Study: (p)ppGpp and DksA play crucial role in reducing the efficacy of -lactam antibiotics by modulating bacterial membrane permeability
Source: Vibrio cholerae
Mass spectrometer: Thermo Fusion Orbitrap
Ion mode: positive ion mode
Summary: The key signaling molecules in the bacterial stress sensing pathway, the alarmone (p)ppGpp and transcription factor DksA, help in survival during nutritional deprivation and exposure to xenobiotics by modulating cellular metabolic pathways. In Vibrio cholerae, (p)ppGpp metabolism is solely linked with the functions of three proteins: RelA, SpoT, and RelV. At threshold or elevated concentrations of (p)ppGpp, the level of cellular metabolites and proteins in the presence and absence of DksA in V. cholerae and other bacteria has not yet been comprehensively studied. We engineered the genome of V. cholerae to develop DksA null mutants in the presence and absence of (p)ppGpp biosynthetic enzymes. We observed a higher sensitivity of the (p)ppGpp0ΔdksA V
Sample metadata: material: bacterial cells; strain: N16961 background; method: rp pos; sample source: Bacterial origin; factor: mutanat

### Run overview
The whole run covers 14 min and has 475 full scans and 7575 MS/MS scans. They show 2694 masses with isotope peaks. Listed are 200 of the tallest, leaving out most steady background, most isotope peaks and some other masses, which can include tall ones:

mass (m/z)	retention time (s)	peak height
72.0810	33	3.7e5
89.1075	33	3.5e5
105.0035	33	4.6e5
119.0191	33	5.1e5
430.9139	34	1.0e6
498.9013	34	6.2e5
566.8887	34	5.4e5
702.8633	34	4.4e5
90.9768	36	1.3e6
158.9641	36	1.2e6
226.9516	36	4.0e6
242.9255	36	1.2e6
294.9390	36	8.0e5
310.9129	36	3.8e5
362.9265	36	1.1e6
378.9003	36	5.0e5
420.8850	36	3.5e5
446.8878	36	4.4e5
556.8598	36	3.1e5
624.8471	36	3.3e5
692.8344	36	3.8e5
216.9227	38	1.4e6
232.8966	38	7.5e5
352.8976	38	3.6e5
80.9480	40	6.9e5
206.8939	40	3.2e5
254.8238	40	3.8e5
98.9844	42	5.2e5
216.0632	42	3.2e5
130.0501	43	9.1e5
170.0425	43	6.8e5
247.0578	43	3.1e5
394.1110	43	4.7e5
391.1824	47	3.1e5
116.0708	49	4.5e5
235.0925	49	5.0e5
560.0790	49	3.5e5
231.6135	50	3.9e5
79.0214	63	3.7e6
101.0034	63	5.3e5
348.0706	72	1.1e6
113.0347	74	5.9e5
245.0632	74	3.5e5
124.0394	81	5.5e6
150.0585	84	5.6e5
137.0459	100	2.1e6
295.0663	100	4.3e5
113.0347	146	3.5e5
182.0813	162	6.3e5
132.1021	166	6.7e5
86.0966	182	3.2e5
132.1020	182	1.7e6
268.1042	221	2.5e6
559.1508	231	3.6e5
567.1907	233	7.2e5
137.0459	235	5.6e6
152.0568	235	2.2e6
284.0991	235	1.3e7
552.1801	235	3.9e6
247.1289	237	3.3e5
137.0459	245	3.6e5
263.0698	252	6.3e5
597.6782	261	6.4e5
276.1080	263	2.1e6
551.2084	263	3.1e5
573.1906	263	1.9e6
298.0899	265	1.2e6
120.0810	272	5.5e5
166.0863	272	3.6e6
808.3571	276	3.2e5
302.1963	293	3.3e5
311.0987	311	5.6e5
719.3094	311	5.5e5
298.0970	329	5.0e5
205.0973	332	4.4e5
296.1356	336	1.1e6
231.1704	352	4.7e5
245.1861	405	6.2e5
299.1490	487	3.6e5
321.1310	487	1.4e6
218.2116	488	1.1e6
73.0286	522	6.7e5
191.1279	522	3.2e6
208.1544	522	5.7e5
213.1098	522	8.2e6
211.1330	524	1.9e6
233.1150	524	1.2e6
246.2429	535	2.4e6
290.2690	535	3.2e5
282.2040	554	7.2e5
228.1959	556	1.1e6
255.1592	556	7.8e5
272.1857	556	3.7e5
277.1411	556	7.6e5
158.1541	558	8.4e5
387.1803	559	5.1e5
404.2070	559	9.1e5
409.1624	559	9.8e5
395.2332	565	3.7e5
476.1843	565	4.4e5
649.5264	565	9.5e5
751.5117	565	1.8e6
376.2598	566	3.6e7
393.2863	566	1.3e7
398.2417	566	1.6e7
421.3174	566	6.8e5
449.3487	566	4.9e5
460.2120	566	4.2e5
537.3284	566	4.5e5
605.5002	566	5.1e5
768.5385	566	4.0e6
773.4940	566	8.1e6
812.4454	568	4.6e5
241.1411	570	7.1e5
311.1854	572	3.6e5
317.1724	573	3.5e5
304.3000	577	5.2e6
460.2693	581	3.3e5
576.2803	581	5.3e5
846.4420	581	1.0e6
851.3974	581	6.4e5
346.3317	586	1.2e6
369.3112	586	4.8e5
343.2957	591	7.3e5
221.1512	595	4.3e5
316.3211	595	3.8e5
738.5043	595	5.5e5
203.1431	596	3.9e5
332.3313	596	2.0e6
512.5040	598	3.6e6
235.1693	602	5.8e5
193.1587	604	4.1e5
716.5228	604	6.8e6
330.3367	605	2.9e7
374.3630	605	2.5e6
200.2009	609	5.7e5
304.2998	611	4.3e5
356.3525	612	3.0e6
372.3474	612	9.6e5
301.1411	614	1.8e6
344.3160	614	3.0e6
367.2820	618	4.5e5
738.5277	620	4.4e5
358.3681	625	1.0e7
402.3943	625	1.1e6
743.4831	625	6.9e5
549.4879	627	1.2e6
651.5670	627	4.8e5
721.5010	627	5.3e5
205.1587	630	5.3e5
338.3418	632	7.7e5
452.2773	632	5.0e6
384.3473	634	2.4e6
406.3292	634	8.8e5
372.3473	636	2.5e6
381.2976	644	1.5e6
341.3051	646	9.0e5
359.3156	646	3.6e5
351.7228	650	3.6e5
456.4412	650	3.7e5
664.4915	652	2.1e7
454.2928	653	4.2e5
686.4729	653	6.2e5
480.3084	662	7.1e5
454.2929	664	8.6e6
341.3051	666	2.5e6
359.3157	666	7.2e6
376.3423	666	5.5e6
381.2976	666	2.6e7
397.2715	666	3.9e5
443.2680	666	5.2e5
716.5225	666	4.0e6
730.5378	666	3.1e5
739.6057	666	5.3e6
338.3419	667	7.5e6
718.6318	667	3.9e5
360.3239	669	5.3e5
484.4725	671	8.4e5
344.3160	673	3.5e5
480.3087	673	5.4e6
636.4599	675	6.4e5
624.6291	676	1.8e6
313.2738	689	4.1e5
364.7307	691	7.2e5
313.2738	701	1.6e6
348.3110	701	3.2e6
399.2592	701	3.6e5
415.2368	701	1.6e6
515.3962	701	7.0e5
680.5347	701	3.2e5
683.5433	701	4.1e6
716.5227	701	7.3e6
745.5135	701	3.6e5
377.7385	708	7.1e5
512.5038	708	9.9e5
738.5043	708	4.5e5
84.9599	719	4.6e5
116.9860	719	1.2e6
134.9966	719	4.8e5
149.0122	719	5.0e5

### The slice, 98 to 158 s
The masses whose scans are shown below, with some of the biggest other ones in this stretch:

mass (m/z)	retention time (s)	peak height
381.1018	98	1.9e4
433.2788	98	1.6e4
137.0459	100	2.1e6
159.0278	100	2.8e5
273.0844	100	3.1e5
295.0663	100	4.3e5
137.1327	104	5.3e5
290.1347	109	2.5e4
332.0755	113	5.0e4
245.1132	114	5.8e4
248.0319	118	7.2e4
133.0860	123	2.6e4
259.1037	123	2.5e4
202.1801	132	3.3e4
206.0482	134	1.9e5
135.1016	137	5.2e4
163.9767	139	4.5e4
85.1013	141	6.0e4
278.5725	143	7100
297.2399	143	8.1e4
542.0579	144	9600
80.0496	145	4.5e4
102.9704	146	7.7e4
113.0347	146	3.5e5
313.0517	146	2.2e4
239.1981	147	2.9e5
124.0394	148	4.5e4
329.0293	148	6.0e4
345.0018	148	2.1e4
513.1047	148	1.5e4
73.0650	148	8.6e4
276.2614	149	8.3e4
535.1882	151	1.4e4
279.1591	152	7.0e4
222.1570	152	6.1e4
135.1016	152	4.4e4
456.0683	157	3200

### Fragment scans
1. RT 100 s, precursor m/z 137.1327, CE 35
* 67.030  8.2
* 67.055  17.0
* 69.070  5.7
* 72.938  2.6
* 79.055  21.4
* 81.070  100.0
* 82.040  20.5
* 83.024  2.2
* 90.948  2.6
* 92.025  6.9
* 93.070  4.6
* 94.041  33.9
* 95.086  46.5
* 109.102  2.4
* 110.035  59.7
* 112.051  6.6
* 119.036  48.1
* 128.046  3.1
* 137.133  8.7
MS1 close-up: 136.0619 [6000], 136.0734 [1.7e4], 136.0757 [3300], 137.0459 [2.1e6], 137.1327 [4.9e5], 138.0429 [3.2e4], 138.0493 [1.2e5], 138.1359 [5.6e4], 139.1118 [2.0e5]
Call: The ion is C10H17+.
Peak assignments: 67.055: C5H7+ (loss of C5H10); 69.070: C5H9+ (loss of C5H8); 79.055: C6H7+ (loss of C4H10); 81.070: C6H9+ (loss of C4H8); 93.070: C7H9+ (loss of C3H8); 95.086: C7H11+ (loss of C3H6); 137.133: C10H17+ precursor

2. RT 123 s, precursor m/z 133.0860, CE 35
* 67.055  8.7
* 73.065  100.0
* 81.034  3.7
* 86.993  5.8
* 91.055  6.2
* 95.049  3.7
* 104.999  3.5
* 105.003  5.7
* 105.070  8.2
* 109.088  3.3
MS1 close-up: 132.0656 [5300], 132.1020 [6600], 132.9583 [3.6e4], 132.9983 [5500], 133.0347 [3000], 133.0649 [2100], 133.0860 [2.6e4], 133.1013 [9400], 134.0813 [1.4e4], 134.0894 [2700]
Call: Ion C6H13O3+, likely [M+H]+ of C6H12O3; structure open.
Chance of each structure for C6H12O3 [M+H]+: Propylene glycol methyl ether acetate, COCC(C)OC(C)=O: 0.06; 1-Acetoxy-1-ethoxyethane, CCOC(C)OC(C)=O: 0.06; none of these: 0.88
Peak assignments: 67.055: C5H7+; 73.065: C4H9O+ (loss of C2H4O2)

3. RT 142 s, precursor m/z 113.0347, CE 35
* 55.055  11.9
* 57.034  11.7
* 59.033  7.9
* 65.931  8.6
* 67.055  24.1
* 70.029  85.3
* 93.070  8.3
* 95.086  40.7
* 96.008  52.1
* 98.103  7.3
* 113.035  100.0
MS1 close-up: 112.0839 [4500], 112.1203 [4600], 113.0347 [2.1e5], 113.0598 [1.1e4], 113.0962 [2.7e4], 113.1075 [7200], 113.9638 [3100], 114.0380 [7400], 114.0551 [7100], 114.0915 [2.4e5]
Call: [M+H]+ of C4H4N2O2; probably Uracil, O=c1cc[nH]c(=O)[nH]1 or a near isomer.
Chance of each structure for C4H4N2O2 [M+H]+: Uracil, O=c1cc[nH]c(=O)[nH]1: 0.37; none of these: 0.63
Peak assignments: 57.034: C3H5O+ (loss of CN2O); 70.029: C3H4NO+ (loss of HNCO); 96.008: C4H2NO2+ (loss of NH3); 113.035: C4H5N2O2+ precursor

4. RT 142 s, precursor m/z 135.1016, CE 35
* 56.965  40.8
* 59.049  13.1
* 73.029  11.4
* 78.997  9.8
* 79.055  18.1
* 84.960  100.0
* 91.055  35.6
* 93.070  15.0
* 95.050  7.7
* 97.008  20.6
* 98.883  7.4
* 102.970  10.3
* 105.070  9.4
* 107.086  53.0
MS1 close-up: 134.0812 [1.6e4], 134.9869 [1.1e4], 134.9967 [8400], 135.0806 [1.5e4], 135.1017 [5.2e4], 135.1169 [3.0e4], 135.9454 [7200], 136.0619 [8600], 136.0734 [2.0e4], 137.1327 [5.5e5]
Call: Tentative composition C6H15O3+. Some main peaks are unassigned, so the spectrum may be mixed. The spectrum may be mixed.

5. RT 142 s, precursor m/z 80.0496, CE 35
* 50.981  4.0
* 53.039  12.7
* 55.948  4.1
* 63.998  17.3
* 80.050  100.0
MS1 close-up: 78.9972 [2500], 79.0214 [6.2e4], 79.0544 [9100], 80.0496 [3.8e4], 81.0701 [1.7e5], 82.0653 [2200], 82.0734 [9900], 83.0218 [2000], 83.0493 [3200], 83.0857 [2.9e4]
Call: Tentative composition C5H6N+. Possibly formed in the source.

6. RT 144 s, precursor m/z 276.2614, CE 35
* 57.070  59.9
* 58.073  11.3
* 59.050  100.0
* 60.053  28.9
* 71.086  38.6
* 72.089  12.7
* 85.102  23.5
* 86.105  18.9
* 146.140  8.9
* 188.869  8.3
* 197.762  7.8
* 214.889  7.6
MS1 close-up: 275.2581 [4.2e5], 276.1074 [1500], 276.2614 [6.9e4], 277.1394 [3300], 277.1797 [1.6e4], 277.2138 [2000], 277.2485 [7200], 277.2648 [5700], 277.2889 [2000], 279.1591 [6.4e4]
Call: Ion C16H35O3+, likely [M+H]+ of C16H34O3; structure open. The selected precursor is its M+1 isotope peak.

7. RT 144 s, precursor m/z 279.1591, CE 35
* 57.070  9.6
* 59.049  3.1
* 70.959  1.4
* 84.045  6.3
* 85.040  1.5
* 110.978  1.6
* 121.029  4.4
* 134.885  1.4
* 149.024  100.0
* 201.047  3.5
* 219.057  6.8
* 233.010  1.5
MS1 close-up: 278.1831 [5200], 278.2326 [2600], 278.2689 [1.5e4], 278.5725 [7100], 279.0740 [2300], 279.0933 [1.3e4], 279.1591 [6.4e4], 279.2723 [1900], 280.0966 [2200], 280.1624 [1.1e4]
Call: [M+H]+ of C16H22O4; probably Dibutyl phthalate, CCCCOC(=O)c1ccccc1C(=O)OCCCC or a near isomer.
Peak assignments: 57.070: C4H9+; 121.029: C7H5O2+; 149.024: C8H5O3+

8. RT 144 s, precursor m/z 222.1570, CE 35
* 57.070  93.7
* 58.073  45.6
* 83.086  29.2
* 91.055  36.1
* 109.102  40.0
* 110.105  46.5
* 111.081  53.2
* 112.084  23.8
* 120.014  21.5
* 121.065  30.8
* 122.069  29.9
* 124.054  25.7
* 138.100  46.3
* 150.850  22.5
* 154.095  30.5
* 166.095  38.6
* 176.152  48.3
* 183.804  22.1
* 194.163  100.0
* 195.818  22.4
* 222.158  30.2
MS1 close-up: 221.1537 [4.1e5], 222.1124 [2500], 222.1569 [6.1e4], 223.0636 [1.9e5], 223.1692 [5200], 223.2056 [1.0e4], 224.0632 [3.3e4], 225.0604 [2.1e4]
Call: The ion is C14H21O2+. The selected precursor is its M+1 isotope peak.

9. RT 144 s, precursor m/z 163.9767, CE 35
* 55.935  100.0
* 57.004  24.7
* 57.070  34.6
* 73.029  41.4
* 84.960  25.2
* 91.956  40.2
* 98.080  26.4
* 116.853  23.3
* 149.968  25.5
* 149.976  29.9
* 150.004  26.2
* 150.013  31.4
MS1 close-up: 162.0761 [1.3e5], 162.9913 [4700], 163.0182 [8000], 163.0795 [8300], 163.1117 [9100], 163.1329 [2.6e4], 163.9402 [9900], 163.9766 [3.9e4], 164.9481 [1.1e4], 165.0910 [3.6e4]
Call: Reads as iron adduct ion (FeC3H8O4+). A better scan would help confirm this.

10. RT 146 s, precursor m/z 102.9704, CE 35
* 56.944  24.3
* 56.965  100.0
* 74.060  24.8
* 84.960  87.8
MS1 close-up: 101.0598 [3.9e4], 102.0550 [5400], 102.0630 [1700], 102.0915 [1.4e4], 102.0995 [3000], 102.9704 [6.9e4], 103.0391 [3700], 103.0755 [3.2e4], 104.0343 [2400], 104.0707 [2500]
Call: Reads as inorganic or metal-containing ion. A better scan would help confirm this.

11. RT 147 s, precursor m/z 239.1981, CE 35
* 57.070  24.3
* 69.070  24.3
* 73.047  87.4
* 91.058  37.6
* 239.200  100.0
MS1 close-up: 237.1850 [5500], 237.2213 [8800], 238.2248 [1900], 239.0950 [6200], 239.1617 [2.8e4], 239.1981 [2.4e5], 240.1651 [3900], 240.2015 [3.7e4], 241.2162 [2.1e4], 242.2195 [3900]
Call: Reads as siloxane background ion. A better scan would help confirm this.

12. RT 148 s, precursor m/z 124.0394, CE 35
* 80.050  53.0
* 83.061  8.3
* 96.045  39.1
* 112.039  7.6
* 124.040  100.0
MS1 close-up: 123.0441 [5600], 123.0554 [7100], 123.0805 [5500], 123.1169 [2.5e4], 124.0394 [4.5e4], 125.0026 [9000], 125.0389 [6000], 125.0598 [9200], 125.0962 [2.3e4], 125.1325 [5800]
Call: Likely nicotinic acid, O=C(O)c1cccnc1 (C6H5NO2, [M+H]+).
Chance of each structure for C6H5NO2 [M+H]+: nicotinic acid, O=C(O)c1cccnc1: 0.74; Isonicotinic acid, O=C(O)c1ccncc1: 0.07; 1,4-dihydrofuro[3,4-b]pyrrol-6-one, O=C1OCc2cc[nH]c21: 0.03; none of these: 0.16
Peak assignments: 80.050: C5H6N+ (loss of CO2); 96.045: C5H6NO+ (loss of CO); 124.040: C6H6NO2+ precursor

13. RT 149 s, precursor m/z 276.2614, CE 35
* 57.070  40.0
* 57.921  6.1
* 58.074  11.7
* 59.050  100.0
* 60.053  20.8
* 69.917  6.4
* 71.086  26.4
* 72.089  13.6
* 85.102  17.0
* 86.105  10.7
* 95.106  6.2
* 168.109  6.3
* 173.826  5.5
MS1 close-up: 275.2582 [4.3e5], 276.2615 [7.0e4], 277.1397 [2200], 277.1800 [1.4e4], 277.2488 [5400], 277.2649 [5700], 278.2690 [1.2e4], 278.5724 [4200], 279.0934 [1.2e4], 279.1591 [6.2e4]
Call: Ion C16H35O3+, likely [M+H]+ of C16H34O3; structure open. The selected precursor is its M+1 isotope peak.

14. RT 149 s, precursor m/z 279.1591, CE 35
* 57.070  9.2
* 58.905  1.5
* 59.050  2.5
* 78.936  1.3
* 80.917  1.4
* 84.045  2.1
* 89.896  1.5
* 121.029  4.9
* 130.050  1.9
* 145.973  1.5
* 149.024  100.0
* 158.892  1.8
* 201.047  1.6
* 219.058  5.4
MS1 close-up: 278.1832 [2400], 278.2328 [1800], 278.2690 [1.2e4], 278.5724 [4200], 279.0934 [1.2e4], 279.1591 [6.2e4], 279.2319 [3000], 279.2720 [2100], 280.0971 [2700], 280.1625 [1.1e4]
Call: [M+H]+ of C16H22O4; probably Dibutyl phthalate, CCCCOC(=O)c1ccccc1C(=O)OCCCC or a near isomer. Class: Benzene and substituted derivatives.
Peak assignments: 57.070: C4H9+; 121.029: C7H5O2+; 149.024: C8H5O3+

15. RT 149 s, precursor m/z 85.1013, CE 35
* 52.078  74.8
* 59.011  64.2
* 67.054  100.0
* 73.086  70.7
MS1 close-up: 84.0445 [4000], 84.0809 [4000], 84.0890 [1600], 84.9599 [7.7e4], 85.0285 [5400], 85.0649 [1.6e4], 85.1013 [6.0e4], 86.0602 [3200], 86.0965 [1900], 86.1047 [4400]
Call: Tentative composition C6H13+. Some main peaks are unassigned, so the spectrum may be mixed. The spectrum may be mixed.

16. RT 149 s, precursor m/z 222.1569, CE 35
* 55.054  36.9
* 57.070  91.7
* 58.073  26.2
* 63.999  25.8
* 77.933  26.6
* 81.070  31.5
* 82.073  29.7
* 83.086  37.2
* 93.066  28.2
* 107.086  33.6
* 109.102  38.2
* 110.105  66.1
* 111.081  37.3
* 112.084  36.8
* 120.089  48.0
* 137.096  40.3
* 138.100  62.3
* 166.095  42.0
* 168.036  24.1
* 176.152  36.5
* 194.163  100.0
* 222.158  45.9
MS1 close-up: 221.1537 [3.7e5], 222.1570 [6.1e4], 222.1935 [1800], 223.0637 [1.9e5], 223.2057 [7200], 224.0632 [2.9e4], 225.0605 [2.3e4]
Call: The ion is C14H21O2+. The selected precursor is its M+1 isotope peak.

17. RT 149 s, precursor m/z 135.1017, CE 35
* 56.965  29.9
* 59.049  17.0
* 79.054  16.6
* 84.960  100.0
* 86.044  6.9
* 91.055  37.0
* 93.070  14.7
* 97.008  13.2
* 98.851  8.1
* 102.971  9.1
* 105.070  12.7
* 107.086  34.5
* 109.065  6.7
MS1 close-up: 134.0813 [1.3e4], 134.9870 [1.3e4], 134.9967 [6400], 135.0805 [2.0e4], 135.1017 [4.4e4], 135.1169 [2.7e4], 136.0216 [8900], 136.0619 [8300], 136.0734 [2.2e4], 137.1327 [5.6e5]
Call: Tentative composition C6H15O3+. Some main peaks are unassigned, so the spectrum may be mixed. The spectrum may be mixed.

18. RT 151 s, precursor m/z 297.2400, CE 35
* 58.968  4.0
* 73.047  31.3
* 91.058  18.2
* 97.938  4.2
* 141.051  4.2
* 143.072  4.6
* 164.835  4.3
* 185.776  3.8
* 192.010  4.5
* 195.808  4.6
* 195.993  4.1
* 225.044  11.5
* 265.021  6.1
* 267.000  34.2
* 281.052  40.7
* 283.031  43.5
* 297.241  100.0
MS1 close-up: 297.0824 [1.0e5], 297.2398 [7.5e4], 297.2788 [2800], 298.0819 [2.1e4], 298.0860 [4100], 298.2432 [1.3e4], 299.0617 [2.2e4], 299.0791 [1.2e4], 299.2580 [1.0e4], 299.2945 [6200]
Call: The ion is C16H34NaO3+. Another ion of the same compound would help confirm this. Some main peaks are unassigned, so the spectrum may be mixed. The spectrum may be mixed.

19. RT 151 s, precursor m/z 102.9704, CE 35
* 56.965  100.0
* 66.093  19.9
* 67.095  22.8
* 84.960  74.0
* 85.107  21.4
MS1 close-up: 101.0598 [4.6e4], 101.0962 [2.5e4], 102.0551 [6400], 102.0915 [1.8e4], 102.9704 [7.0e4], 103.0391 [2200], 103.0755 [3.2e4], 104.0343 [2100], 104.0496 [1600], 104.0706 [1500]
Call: Reads as inorganic or metal-containing ion. A better scan would help confirm this.

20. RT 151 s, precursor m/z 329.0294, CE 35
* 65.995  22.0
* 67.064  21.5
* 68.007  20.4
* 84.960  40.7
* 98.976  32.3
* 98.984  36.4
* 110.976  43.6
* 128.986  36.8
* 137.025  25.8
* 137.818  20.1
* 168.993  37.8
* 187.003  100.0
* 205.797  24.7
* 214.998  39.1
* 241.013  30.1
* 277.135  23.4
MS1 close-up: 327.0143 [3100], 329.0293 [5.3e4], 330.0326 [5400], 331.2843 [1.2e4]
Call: Reads as calcium adduct ion (CaC10H13N2O8+). A better scan would help confirm this.

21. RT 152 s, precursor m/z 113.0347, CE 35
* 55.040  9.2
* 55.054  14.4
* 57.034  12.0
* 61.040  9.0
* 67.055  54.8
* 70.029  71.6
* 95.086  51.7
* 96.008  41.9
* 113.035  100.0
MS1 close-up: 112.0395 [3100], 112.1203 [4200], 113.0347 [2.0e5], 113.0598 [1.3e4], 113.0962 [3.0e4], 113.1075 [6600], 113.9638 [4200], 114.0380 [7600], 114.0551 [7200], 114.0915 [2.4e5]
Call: Ion C4H5N2O2+, likely [M+H]+ of C4H4N2O2; structure open.

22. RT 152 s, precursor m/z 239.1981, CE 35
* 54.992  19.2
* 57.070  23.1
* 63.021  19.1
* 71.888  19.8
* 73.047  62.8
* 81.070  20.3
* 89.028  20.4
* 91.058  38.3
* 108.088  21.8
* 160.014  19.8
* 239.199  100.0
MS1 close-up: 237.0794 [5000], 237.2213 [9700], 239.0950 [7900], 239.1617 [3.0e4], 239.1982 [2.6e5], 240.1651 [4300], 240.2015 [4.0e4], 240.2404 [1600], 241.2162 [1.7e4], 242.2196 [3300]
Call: Reads as siloxane background ion. A better scan would help confirm this.

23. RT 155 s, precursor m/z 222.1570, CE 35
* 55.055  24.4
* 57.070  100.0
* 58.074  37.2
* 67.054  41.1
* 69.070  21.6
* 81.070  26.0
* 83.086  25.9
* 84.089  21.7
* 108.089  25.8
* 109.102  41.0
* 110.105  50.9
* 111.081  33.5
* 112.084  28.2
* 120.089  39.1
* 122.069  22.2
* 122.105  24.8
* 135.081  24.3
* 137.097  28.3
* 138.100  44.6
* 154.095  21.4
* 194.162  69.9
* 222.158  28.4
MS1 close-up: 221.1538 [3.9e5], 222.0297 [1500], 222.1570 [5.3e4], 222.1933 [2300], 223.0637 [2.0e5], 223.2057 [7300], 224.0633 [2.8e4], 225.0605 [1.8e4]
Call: The ion is C14H21O2+. The selected precursor is its M+1 isotope peak.

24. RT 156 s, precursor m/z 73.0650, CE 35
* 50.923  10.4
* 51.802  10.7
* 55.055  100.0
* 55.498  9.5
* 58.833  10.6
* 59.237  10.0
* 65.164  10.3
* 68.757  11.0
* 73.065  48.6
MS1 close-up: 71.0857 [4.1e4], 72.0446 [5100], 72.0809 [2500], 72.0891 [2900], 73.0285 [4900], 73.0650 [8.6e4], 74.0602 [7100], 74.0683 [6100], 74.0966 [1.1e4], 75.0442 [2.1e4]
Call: The ion is C4H9O+.
Chance of each structure for C4H8O [M+H]+: 2-methylpropanal, CC(C)C=O: 0.14; Butanone, CCC(C)=O: 0.07; Butanal, CCCC=O: 0.03; none of these: 0.76
Peak assignments: 55.055: C4H7+ (loss of H2O); 73.065: C4H9O+ precursor

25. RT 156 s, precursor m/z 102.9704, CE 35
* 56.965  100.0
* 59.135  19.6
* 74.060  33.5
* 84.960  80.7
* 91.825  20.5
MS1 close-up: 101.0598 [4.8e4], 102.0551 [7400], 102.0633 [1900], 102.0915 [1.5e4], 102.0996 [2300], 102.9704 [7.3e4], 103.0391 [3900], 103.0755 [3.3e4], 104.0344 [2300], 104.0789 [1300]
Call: Reads as inorganic or metal-containing ion. A better scan would help confirm this.

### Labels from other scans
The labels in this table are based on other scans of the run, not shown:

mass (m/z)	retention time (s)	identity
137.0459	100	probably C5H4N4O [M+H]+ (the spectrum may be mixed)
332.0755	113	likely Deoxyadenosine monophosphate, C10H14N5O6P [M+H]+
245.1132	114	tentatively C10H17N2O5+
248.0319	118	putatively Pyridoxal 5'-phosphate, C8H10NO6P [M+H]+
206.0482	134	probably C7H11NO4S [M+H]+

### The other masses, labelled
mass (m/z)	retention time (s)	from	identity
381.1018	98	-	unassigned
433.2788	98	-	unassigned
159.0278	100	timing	probably [M+Na]+ of the molecule that gives 137.0459 (C5H4N4O)
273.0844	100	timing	probably [2M+H]+ of the molecule that gives 137.0459 (C5H4N4O)
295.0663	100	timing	probably [2M+Na]+ of the molecule that gives 137.0459 (C5H4N4O)
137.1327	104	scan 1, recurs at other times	C10H17+ (perhaps background, or a peak's tail)
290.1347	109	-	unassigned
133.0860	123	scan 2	probably C6H12O3 [M+H]+
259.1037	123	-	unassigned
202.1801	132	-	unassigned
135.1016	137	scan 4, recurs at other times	tentatively C6H15O3+ (the spectrum may be mixed) (perhaps background, or a peak's tail)
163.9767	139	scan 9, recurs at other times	probably an iron adduct ion (perhaps background, or a peak's tail)
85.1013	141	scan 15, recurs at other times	tentatively C6H13+ (the spectrum may be mixed) (perhaps background, or a peak's tail)
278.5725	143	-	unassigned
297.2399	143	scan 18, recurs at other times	probably C16H34NaO3+ (the spectrum may be mixed) (perhaps background, or a peak's tail)
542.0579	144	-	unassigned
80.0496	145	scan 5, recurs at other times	tentatively C5H6N+ (perhaps background, or a peak's tail)
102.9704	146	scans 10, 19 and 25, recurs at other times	probably an inorganic or metal-containing ion (perhaps background, or a peak's tail)
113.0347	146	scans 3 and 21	likely Uracil or an isomer, C4H4N2O2 [M+H]+
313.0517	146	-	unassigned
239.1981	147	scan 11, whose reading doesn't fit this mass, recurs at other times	unassigned (perhaps background, or a peak's tail)
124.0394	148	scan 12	likely nicotinic acid, C6H5NO2 [M+H]+
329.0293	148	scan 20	probably a calcium adduct ion
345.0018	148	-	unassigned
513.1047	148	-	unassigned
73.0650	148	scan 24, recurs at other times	C4H9O+ (perhaps background, or a peak's tail)
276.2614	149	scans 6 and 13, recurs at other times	perhaps an isotope peak of C16H35O3+ (perhaps background, or a peak's tail)
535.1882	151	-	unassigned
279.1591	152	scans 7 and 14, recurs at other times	likely Dibutyl phthalate or an isomer, C16H22O4 [M+H]+, usually a lab contaminant (perhaps background, or a peak's tail)
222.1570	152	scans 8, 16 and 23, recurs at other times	perhaps an isotope peak of C14H21O2+ (perhaps background, or a peak's tail)
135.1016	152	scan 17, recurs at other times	tentatively C6H15O3+ (the spectrum may be mixed) (perhaps background, or a peak's tail)
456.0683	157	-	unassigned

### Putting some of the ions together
- At 100 s, 4 masses probably come from one molecule, C5H4N4O: 137.0459 [M+H]+, 159.0278 [M+Na]+, 273.0844 [2M+H]+ and 295.0663 [2M+Na]+.